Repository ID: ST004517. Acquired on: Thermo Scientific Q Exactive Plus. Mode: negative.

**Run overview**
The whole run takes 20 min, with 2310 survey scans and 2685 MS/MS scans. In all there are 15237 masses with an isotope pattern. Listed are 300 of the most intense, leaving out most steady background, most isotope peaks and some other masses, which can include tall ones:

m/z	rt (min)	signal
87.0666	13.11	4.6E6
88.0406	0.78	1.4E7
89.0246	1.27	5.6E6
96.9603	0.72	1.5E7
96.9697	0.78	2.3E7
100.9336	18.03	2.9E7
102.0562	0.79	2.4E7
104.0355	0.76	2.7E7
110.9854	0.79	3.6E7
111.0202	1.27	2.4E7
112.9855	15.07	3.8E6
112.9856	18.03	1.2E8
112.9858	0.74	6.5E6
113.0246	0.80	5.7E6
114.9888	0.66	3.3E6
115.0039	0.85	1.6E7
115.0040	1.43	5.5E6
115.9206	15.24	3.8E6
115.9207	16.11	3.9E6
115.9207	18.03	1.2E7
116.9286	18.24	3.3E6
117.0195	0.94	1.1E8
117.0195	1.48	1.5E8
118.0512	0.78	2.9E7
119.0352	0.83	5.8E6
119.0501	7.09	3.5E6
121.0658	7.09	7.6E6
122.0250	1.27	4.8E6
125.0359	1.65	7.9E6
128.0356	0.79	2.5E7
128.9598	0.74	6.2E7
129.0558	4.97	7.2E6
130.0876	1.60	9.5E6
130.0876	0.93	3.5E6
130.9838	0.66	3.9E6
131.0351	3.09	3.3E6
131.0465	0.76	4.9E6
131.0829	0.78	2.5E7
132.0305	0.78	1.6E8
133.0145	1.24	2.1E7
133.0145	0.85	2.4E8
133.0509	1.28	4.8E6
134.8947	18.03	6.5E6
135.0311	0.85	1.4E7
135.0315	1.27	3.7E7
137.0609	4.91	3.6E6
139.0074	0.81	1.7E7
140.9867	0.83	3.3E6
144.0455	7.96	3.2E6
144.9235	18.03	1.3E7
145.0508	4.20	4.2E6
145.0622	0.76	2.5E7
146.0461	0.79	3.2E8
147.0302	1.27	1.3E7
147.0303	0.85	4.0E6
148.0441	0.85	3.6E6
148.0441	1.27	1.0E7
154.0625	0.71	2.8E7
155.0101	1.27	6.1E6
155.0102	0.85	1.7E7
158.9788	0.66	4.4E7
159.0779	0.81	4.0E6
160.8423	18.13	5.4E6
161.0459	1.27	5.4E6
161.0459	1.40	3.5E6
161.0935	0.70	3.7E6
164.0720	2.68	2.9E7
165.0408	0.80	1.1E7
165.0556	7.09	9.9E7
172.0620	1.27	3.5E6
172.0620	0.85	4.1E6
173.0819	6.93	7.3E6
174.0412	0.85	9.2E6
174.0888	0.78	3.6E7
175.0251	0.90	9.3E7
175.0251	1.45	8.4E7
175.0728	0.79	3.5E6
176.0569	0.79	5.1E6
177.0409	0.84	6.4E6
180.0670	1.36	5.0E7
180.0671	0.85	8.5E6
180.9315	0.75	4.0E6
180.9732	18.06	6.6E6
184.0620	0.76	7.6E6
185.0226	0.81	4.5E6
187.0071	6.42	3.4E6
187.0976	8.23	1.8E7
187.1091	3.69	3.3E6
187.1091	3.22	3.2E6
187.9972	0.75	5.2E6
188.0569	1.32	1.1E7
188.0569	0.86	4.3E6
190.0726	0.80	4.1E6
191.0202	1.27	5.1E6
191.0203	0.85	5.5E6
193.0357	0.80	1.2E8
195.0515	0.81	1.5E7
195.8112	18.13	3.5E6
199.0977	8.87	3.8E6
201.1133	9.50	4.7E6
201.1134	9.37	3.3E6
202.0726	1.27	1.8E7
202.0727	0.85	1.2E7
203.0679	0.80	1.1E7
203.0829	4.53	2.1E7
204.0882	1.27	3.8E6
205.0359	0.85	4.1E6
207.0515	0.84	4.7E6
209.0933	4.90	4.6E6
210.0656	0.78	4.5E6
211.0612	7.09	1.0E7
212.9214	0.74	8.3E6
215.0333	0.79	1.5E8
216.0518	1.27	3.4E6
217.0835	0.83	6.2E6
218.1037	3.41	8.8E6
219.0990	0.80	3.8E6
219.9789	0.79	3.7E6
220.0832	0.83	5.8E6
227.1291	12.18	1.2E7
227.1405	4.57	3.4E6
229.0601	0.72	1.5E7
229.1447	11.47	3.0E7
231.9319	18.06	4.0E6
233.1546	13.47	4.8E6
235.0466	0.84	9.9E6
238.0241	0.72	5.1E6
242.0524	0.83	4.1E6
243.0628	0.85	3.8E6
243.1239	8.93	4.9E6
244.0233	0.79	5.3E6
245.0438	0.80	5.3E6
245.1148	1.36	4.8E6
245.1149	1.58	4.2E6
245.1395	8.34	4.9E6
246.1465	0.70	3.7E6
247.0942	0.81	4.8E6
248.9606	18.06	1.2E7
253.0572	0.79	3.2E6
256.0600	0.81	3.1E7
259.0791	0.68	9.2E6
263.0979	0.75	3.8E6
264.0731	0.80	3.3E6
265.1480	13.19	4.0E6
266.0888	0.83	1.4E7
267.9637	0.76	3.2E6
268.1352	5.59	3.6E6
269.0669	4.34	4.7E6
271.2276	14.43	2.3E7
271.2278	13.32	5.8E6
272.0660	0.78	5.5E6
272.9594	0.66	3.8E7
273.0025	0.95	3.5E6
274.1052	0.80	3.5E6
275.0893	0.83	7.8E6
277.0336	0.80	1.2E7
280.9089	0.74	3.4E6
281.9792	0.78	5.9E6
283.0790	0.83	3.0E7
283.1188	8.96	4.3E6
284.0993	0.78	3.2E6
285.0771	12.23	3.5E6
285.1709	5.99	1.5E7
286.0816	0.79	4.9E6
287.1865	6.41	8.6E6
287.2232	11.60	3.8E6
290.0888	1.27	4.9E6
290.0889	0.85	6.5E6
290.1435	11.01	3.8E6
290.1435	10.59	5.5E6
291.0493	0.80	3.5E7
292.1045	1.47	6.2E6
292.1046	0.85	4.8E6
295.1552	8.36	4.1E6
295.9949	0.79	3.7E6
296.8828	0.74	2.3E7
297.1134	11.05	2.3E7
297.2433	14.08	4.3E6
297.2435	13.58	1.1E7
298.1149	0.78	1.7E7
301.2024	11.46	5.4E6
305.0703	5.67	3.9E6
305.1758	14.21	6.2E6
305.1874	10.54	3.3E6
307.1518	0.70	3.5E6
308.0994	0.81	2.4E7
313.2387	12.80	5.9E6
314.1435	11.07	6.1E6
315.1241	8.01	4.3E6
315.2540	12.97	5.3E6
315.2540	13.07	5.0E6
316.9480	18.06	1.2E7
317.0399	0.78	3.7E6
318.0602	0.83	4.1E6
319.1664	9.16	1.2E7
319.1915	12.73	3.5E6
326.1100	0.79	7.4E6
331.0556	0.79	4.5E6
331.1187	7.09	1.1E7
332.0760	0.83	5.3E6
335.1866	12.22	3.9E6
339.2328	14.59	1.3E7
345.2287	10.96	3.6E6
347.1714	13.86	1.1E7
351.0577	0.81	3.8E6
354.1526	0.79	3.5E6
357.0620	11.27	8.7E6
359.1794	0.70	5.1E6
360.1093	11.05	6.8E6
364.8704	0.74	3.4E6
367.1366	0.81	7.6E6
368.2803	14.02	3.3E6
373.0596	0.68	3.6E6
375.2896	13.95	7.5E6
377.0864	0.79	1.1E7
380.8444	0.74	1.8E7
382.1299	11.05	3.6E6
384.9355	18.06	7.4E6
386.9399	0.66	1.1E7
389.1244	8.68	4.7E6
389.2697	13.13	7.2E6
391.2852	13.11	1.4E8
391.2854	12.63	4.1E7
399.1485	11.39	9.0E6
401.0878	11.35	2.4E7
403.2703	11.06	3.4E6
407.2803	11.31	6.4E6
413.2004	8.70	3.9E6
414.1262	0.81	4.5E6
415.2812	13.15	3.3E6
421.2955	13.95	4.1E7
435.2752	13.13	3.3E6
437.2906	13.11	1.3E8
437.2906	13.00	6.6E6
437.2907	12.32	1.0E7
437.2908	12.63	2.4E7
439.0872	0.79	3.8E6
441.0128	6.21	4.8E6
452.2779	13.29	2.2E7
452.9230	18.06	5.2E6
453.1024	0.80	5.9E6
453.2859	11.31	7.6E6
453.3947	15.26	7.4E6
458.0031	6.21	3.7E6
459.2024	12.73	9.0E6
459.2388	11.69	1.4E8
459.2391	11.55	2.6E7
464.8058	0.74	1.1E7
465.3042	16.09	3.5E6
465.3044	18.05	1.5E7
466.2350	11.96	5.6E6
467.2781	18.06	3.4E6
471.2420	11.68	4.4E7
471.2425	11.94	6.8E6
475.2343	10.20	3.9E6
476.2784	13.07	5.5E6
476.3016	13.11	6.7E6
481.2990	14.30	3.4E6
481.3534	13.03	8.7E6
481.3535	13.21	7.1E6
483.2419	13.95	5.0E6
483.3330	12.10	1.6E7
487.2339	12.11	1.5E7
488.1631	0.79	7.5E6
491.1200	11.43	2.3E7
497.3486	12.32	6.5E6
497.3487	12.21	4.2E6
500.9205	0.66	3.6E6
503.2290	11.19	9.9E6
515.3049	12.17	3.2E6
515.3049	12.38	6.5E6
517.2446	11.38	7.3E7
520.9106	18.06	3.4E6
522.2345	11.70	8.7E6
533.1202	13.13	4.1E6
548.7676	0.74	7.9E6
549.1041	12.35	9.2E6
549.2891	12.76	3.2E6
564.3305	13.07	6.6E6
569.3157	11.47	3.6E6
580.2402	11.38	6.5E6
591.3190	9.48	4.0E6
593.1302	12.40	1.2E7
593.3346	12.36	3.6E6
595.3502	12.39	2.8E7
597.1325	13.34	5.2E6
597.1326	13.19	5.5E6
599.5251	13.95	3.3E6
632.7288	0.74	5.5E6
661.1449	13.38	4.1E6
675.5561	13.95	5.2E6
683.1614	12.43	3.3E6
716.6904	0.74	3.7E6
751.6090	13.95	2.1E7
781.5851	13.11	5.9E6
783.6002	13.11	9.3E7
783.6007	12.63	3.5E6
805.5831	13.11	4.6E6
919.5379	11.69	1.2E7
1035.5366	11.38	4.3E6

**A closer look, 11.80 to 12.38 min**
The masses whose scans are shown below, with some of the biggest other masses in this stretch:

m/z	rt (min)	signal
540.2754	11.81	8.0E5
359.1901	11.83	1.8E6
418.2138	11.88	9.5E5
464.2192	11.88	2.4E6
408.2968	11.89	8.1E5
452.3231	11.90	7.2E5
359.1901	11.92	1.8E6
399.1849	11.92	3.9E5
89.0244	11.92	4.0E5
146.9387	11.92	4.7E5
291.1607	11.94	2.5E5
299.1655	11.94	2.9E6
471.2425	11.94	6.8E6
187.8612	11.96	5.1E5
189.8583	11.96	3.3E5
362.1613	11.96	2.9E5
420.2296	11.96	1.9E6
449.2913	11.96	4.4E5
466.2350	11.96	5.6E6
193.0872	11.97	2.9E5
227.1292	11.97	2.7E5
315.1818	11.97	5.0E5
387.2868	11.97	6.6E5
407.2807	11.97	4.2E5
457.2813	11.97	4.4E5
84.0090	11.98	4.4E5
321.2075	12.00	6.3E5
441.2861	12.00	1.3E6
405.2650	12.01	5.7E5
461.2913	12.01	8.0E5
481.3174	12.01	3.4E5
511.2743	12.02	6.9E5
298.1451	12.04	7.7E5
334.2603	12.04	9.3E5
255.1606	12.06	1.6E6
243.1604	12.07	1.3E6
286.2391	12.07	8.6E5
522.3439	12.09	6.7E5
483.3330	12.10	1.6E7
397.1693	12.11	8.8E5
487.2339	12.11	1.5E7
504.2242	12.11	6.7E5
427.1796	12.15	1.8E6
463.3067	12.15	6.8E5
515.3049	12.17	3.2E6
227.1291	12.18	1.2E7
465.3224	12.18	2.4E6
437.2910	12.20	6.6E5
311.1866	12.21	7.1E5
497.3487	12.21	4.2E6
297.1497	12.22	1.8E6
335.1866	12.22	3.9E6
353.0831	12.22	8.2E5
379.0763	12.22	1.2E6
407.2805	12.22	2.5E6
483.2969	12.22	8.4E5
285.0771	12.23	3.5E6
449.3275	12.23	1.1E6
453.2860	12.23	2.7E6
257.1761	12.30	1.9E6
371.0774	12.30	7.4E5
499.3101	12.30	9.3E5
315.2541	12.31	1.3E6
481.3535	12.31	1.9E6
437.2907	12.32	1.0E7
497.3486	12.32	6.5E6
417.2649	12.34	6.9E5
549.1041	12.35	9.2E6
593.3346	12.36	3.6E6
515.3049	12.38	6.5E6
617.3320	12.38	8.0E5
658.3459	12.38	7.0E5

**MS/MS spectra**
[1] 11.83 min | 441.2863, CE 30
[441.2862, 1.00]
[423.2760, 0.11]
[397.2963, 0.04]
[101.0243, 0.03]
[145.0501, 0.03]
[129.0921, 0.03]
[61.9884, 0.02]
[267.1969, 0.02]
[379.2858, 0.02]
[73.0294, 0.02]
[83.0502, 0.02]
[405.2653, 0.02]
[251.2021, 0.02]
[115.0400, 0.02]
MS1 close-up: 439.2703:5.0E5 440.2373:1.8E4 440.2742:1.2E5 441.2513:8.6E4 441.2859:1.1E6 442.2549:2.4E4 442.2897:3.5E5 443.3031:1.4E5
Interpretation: Assigned ions: 423.2760 C24H39O6-, 397.2963 C23H41O5-, 145.0501 C6H9O4-, 101.0243 C4H5O3-. Ion formula C24H41O7-; adduct and structure open.

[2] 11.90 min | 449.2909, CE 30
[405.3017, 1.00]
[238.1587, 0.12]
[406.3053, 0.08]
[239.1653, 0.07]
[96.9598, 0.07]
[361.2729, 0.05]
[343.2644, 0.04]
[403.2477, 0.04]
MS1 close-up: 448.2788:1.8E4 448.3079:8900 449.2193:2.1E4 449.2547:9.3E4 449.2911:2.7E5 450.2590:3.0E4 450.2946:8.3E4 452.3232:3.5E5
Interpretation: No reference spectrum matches. Candidate ion formulas, none certain: C26H41O6-, score 0.85. The first would be C26H42O6 as [M-H]-. Losses from the precursor: CO2 to 405.3017.

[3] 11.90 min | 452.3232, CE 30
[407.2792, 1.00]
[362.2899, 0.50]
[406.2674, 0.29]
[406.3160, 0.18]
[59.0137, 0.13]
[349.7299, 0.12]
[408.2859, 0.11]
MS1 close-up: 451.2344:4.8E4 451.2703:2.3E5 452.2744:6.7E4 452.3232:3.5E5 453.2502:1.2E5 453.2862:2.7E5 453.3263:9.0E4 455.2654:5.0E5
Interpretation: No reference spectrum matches. No confident formula. Losses from the precursor: CH2O2 to 406.3160.

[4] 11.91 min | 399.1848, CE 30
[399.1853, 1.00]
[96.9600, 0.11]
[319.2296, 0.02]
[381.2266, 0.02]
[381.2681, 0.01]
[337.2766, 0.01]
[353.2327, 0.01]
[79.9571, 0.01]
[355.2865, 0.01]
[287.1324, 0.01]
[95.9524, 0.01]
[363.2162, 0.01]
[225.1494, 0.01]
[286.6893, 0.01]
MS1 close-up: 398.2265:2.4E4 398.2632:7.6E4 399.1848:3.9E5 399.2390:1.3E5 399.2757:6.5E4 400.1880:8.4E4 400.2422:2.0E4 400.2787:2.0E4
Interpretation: C20H31O6S-; most likely C20H32O6S as [M-H]-. No structure assigned.

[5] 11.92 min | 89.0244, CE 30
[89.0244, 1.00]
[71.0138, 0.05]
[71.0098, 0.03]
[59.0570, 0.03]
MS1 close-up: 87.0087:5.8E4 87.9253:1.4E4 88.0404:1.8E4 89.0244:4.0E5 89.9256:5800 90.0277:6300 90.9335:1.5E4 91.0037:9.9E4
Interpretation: C3H5O3-; most likely C3H6O3 as [M-H]-. No structure assigned.

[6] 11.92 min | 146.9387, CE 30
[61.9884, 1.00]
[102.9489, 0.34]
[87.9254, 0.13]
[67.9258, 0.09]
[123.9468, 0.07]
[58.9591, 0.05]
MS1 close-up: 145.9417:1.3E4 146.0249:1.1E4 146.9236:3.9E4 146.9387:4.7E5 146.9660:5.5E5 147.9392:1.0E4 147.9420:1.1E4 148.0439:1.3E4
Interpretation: Likely inorganic or metal-containing ion. A better scan would help confirm this. The spectrum may be mixed.

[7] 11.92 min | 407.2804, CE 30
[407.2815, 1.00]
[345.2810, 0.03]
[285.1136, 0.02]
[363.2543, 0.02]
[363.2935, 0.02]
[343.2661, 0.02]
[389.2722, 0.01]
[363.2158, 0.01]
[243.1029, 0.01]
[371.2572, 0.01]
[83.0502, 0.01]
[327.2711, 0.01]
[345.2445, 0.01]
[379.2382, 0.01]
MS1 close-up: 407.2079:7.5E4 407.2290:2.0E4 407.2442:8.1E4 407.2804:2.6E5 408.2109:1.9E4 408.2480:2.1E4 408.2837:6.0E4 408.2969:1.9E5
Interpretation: Ion formula C24H39O5-; adduct and structure open.

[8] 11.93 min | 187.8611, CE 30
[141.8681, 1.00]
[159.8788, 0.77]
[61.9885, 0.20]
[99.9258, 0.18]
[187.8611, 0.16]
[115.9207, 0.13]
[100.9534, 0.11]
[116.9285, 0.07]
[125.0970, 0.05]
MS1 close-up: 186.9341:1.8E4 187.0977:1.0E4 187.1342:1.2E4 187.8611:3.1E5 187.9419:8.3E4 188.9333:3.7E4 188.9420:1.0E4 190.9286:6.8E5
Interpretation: Likely inorganic or metal-containing ion.

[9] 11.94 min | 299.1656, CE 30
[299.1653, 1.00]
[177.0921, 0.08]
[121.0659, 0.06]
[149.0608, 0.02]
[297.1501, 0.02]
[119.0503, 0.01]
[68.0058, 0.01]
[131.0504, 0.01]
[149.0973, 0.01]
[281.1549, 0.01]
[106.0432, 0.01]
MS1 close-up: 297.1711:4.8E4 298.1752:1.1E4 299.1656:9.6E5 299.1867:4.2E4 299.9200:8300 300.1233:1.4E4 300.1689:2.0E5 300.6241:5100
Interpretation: Fragments: 177.0921 C11H13O2-, 149.0608 C9H9O2-, 121.0659 C8H9O-. [M-H]- of C19H24O3. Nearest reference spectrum Centrolobol, Oc1ccc(CCCCC(O)CCc2ccc(O)cc2)cc1; the fit is partial, so an isomer is as likely. Class: Phenylpropanoids and polyketides / Diarylheptanoids.

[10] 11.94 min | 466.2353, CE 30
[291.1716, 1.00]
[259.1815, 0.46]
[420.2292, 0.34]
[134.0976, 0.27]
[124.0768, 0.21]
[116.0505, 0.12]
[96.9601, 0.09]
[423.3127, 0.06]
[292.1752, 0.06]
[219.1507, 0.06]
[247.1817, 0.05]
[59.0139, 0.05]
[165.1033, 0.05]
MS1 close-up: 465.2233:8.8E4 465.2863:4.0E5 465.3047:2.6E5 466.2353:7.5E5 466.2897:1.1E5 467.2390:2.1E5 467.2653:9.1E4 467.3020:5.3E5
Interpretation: Ion formula C26H32N3O5-; adduct and structure open.

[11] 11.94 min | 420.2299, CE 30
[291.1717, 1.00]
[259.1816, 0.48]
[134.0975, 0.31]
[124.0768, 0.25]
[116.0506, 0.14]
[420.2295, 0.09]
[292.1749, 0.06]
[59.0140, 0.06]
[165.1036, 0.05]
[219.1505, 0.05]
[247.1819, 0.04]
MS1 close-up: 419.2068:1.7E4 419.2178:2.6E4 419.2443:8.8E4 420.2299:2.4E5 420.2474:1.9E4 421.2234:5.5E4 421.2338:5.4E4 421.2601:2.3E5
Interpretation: Comes out with scan 10, which has this ion among its fragments, so it may be a piece formed before the scan. From this scan alone: Precursor ion composition C25H30N3O3-; no structure assigned.

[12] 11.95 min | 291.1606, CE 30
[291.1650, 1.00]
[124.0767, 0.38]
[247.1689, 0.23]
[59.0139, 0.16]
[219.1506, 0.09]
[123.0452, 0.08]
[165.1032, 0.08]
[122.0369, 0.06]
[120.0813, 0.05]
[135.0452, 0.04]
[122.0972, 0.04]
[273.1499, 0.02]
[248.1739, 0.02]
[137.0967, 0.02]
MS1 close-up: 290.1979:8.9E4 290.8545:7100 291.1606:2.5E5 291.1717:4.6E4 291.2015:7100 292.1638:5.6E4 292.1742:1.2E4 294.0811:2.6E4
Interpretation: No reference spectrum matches. No confident formula.

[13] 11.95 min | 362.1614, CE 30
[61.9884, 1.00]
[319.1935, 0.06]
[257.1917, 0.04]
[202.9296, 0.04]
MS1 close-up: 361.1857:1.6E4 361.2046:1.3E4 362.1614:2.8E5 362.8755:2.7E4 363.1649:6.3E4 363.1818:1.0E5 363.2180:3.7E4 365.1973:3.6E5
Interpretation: Appears at about the same time as scan 9, and the two masses fit one molecule, C19H24O3, as [M-H]- there and [M+NO3]- here. That would make the ion C19H24NO6-.

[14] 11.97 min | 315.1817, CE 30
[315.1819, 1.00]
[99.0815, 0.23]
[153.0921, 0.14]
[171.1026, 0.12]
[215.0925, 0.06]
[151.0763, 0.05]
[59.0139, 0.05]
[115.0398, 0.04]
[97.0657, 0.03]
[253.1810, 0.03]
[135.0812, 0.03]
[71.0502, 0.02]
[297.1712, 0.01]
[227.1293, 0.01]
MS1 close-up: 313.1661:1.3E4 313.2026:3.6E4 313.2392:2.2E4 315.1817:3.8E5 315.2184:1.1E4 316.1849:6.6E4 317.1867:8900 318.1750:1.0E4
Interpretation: Fragment formulas: 215.0925 C10H15O5-, 171.1026 C9H15O3-, 153.0921 C9H13O2-, 99.0815 C6H11O-. C16H27O6-; most likely C16H28O6 as [M-H]-. No structure assigned.

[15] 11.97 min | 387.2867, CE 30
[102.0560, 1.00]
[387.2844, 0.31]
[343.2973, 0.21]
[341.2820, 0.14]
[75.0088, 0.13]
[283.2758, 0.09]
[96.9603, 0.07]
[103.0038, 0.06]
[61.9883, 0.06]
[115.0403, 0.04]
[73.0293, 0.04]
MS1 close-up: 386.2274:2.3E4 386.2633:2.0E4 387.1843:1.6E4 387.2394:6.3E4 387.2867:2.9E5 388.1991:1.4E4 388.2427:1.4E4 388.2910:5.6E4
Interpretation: Best ion formula, uncertain: C20H39N2O5-.

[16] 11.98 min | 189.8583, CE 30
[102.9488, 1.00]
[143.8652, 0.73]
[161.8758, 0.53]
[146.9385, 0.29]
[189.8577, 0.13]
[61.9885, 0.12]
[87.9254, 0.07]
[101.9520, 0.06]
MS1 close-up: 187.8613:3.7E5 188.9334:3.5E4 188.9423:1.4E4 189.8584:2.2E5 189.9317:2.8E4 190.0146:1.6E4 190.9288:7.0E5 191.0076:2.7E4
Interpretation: Likely inorganic or metal-containing ion.

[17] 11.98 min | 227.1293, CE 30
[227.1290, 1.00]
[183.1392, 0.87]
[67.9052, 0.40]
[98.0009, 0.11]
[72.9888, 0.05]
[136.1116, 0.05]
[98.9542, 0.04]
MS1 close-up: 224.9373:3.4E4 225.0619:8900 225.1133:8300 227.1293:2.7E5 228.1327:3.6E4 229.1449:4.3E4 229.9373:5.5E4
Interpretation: C12H19O4-; most likely C12H20O4 as [M-H]-. No structure assigned.

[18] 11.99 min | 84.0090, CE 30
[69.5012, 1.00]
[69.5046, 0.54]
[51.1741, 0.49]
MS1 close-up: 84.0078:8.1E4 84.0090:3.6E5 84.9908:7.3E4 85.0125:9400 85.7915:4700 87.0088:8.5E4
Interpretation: Best ion formula, uncertain: C3H2NO2-. A better scan would help confirm this. Some main peaks are unassigned, so the spectrum may be mixed.

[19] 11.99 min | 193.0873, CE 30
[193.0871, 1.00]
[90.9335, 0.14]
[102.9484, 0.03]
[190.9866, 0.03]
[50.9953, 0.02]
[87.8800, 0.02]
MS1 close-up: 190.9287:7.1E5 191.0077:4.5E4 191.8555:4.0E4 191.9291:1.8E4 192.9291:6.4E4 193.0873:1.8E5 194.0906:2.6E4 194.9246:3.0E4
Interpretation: Best ion formula, uncertain: C11H13O3-.

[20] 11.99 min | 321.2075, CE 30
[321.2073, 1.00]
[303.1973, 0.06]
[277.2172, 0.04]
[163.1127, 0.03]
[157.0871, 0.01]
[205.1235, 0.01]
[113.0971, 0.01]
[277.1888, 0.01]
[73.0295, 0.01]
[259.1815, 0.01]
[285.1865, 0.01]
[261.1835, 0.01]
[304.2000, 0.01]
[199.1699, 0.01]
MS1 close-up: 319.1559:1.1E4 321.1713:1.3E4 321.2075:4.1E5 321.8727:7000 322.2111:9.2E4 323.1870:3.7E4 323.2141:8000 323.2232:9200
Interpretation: Fragment formulas: 303.1973 C19H27O3-, 277.2172 C18H29O2-, 163.1127 C11H15O-. Ion formula C19H29O4-; adduct and structure open.

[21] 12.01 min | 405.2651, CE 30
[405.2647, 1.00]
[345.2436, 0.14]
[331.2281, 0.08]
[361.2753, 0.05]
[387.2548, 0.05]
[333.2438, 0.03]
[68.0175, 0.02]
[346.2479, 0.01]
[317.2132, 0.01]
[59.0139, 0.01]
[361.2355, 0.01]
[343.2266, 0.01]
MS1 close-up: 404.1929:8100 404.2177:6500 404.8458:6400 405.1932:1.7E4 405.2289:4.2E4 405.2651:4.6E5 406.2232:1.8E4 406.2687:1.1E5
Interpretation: Elutes with scan 1, which has this ion among its fragments, so it may be a piece formed before the scan. From this scan alone: Ion formula C24H37O5-; adduct and structure open.

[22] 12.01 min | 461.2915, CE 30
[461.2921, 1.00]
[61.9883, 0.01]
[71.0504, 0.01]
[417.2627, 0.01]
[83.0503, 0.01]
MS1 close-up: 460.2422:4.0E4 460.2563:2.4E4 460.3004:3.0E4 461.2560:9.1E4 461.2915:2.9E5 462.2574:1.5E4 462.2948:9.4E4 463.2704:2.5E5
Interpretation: Best ion formula, uncertain: C27H41O6-.

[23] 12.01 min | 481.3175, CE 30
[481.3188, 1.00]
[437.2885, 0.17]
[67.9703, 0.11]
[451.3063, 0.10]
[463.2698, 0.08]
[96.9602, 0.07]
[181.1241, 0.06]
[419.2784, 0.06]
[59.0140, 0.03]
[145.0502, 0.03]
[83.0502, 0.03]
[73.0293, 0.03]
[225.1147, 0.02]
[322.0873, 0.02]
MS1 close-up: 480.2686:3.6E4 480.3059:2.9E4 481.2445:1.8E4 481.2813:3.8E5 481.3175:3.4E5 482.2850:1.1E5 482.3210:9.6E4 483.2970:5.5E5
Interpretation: Best ion formula, uncertain: C27H45O7-. The spectrum may be mixed.

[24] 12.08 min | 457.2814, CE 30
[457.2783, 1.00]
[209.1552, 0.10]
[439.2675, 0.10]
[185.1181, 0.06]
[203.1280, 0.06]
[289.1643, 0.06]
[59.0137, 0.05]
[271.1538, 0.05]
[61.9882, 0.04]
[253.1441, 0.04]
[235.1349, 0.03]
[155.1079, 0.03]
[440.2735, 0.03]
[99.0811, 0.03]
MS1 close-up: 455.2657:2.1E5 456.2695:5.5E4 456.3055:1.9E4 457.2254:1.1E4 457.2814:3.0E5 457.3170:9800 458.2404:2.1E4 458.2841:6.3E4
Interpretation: Best ion formula, uncertain: C24H41O8-.

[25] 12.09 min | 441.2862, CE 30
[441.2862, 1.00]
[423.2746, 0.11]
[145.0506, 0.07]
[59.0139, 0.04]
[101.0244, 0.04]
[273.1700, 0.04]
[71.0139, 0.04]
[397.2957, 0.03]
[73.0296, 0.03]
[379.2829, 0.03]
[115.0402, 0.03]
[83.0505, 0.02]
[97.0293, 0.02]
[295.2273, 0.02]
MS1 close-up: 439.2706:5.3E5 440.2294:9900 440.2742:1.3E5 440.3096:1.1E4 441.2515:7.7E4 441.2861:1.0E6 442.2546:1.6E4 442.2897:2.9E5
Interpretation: C24H41O7-; most likely C24H42O7 as [M-H]-. No structure assigned.

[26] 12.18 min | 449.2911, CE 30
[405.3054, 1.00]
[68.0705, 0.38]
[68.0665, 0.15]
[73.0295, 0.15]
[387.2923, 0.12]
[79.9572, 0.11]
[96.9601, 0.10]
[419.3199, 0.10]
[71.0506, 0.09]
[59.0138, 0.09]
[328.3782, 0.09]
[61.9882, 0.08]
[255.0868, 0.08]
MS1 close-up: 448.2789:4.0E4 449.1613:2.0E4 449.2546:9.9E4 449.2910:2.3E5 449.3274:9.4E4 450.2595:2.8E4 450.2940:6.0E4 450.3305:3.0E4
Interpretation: Best ion formula, uncertain: C26H41O6-. The spectrum may be mixed.

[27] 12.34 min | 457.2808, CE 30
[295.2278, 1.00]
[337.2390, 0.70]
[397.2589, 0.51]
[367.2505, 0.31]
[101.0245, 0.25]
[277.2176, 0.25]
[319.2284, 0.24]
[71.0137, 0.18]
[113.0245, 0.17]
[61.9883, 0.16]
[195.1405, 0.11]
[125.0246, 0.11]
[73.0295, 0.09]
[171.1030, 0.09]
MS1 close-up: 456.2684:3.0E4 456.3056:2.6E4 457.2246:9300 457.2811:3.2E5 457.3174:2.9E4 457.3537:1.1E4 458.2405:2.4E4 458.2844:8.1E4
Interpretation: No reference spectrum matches. Candidate ion formulas, none certain: C24H41O8-, score 0.86; C25H37N4O4-, score 0.14. Assuming C24H41O8-: fragments: 397.2589 C22H37O6-, 367.2505 C21H35O5-, 337.2390 C20H33O4-, 295.2278 C18H31O3-. Losses from the precursor: C2H4O2 to 397.2589, C6H10O5 to 295.2278, C6H12O6 to 277.2176.

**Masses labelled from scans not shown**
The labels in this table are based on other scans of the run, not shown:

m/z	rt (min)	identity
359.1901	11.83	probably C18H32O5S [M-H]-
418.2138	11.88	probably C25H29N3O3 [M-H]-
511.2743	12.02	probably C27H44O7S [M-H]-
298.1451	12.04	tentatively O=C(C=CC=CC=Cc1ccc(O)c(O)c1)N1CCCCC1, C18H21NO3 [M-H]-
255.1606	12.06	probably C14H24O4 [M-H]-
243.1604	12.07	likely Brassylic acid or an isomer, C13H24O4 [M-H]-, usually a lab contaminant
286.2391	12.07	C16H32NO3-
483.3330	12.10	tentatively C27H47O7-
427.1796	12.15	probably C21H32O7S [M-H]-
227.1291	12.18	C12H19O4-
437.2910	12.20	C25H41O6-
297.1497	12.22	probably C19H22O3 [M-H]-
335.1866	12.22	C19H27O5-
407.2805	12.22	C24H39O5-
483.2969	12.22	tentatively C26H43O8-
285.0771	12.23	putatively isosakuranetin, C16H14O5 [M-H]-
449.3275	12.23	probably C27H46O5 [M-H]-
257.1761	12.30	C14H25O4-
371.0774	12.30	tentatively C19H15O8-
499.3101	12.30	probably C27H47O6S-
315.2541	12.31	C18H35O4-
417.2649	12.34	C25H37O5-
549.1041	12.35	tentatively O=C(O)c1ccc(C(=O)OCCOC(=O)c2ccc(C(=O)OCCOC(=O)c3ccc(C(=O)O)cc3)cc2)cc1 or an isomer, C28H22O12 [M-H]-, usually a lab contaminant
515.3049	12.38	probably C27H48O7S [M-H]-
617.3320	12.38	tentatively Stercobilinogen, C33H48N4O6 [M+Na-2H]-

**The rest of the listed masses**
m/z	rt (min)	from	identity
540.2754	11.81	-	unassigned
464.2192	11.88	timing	probably [M+HCOO]- of the molecule that gives 418.2138 (C25H29N3O3)
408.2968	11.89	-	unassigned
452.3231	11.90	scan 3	unassigned
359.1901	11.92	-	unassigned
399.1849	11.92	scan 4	probably C20H32O6S [M-H]-
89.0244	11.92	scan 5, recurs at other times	probably C3H6O3 [M-H]- (perhaps background, or a peak's tail)
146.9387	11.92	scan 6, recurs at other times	probably an inorganic or metal-containing ion (perhaps background, or a peak's tail)
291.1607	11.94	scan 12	unassigned
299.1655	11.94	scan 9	tentatively Centrolobol or an isomer, C19H24O3 [M-H]-
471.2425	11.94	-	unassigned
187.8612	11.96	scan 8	probably an inorganic or metal-containing ion
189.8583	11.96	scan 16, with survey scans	probably an isotope peak of 187.8612
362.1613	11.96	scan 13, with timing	probably [M+NO3]- of the molecule that gives 299.1655 (tentatively Centrolobol or an isomer)
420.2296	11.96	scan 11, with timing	C25H30N3O3-, probably an in-source fragment of the molecule that gives 466.2350 (C26H32N3O5-)
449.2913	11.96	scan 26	tentatively C26H41O6- (the spectrum may be mixed)
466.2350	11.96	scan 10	C26H32N3O5-
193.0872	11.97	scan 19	tentatively C11H13O3-
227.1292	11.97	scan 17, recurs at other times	probably C12H20O4 [M-H]- (perhaps background, or a peak's tail)
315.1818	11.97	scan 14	probably C16H28O6 [M-H]-
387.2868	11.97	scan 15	tentatively C20H39N2O5-
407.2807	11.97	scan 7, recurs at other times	probably C24H39O5- (perhaps background, or a peak's tail)
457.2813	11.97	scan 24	tentatively C24H41O8-
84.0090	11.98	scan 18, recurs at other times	tentatively C3H2NO2- (the spectrum may be mixed) (perhaps background, or a peak's tail)
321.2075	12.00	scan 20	C19H29O4-
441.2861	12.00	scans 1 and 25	probably C24H42O7 [M-H]-
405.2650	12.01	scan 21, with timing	C24H37O5-, probably an in-source fragment of the molecule that gives 441.2861 (C24H42O7)
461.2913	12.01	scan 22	tentatively C27H41O6-
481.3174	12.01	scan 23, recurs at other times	tentatively C27H45O7- (the spectrum may be mixed) (perhaps background, or a peak's tail)
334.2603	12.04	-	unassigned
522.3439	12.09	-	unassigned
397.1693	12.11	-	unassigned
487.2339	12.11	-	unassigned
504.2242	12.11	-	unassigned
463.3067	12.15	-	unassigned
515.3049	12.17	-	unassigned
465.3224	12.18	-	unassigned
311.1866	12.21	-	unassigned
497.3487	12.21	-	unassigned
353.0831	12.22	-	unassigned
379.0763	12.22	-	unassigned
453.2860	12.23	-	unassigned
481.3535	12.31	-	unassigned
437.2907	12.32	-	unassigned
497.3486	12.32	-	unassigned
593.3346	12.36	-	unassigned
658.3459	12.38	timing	probably [M+NO3]- of the molecule that gives 617.3320 (tentatively Stercobilinogen)

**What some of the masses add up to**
- At 11.88 min, 2 masses probably come from one molecule, C25H29N3O3: 418.2138 [M-H]- and 464.2192 [M+HCOO]-.
- At 11.94 min, 2 masses probably come from one molecule, tentatively Centrolobol or an isomer (C19H24O3): 299.1655 [M-H]- and 362.1613 [M+NO3]-.
- At 12.00 min, 2 masses probably come from one molecule, C24H42O7: 441.2861 [M-H]- and 405.2650 fragment.
- At 12.38 min, 2 masses probably come from one molecule, tentatively Stercobilinogen (C33H48N4O6): 617.3320 [M+Na-2H]- and 658.3459 [M+NO3]-.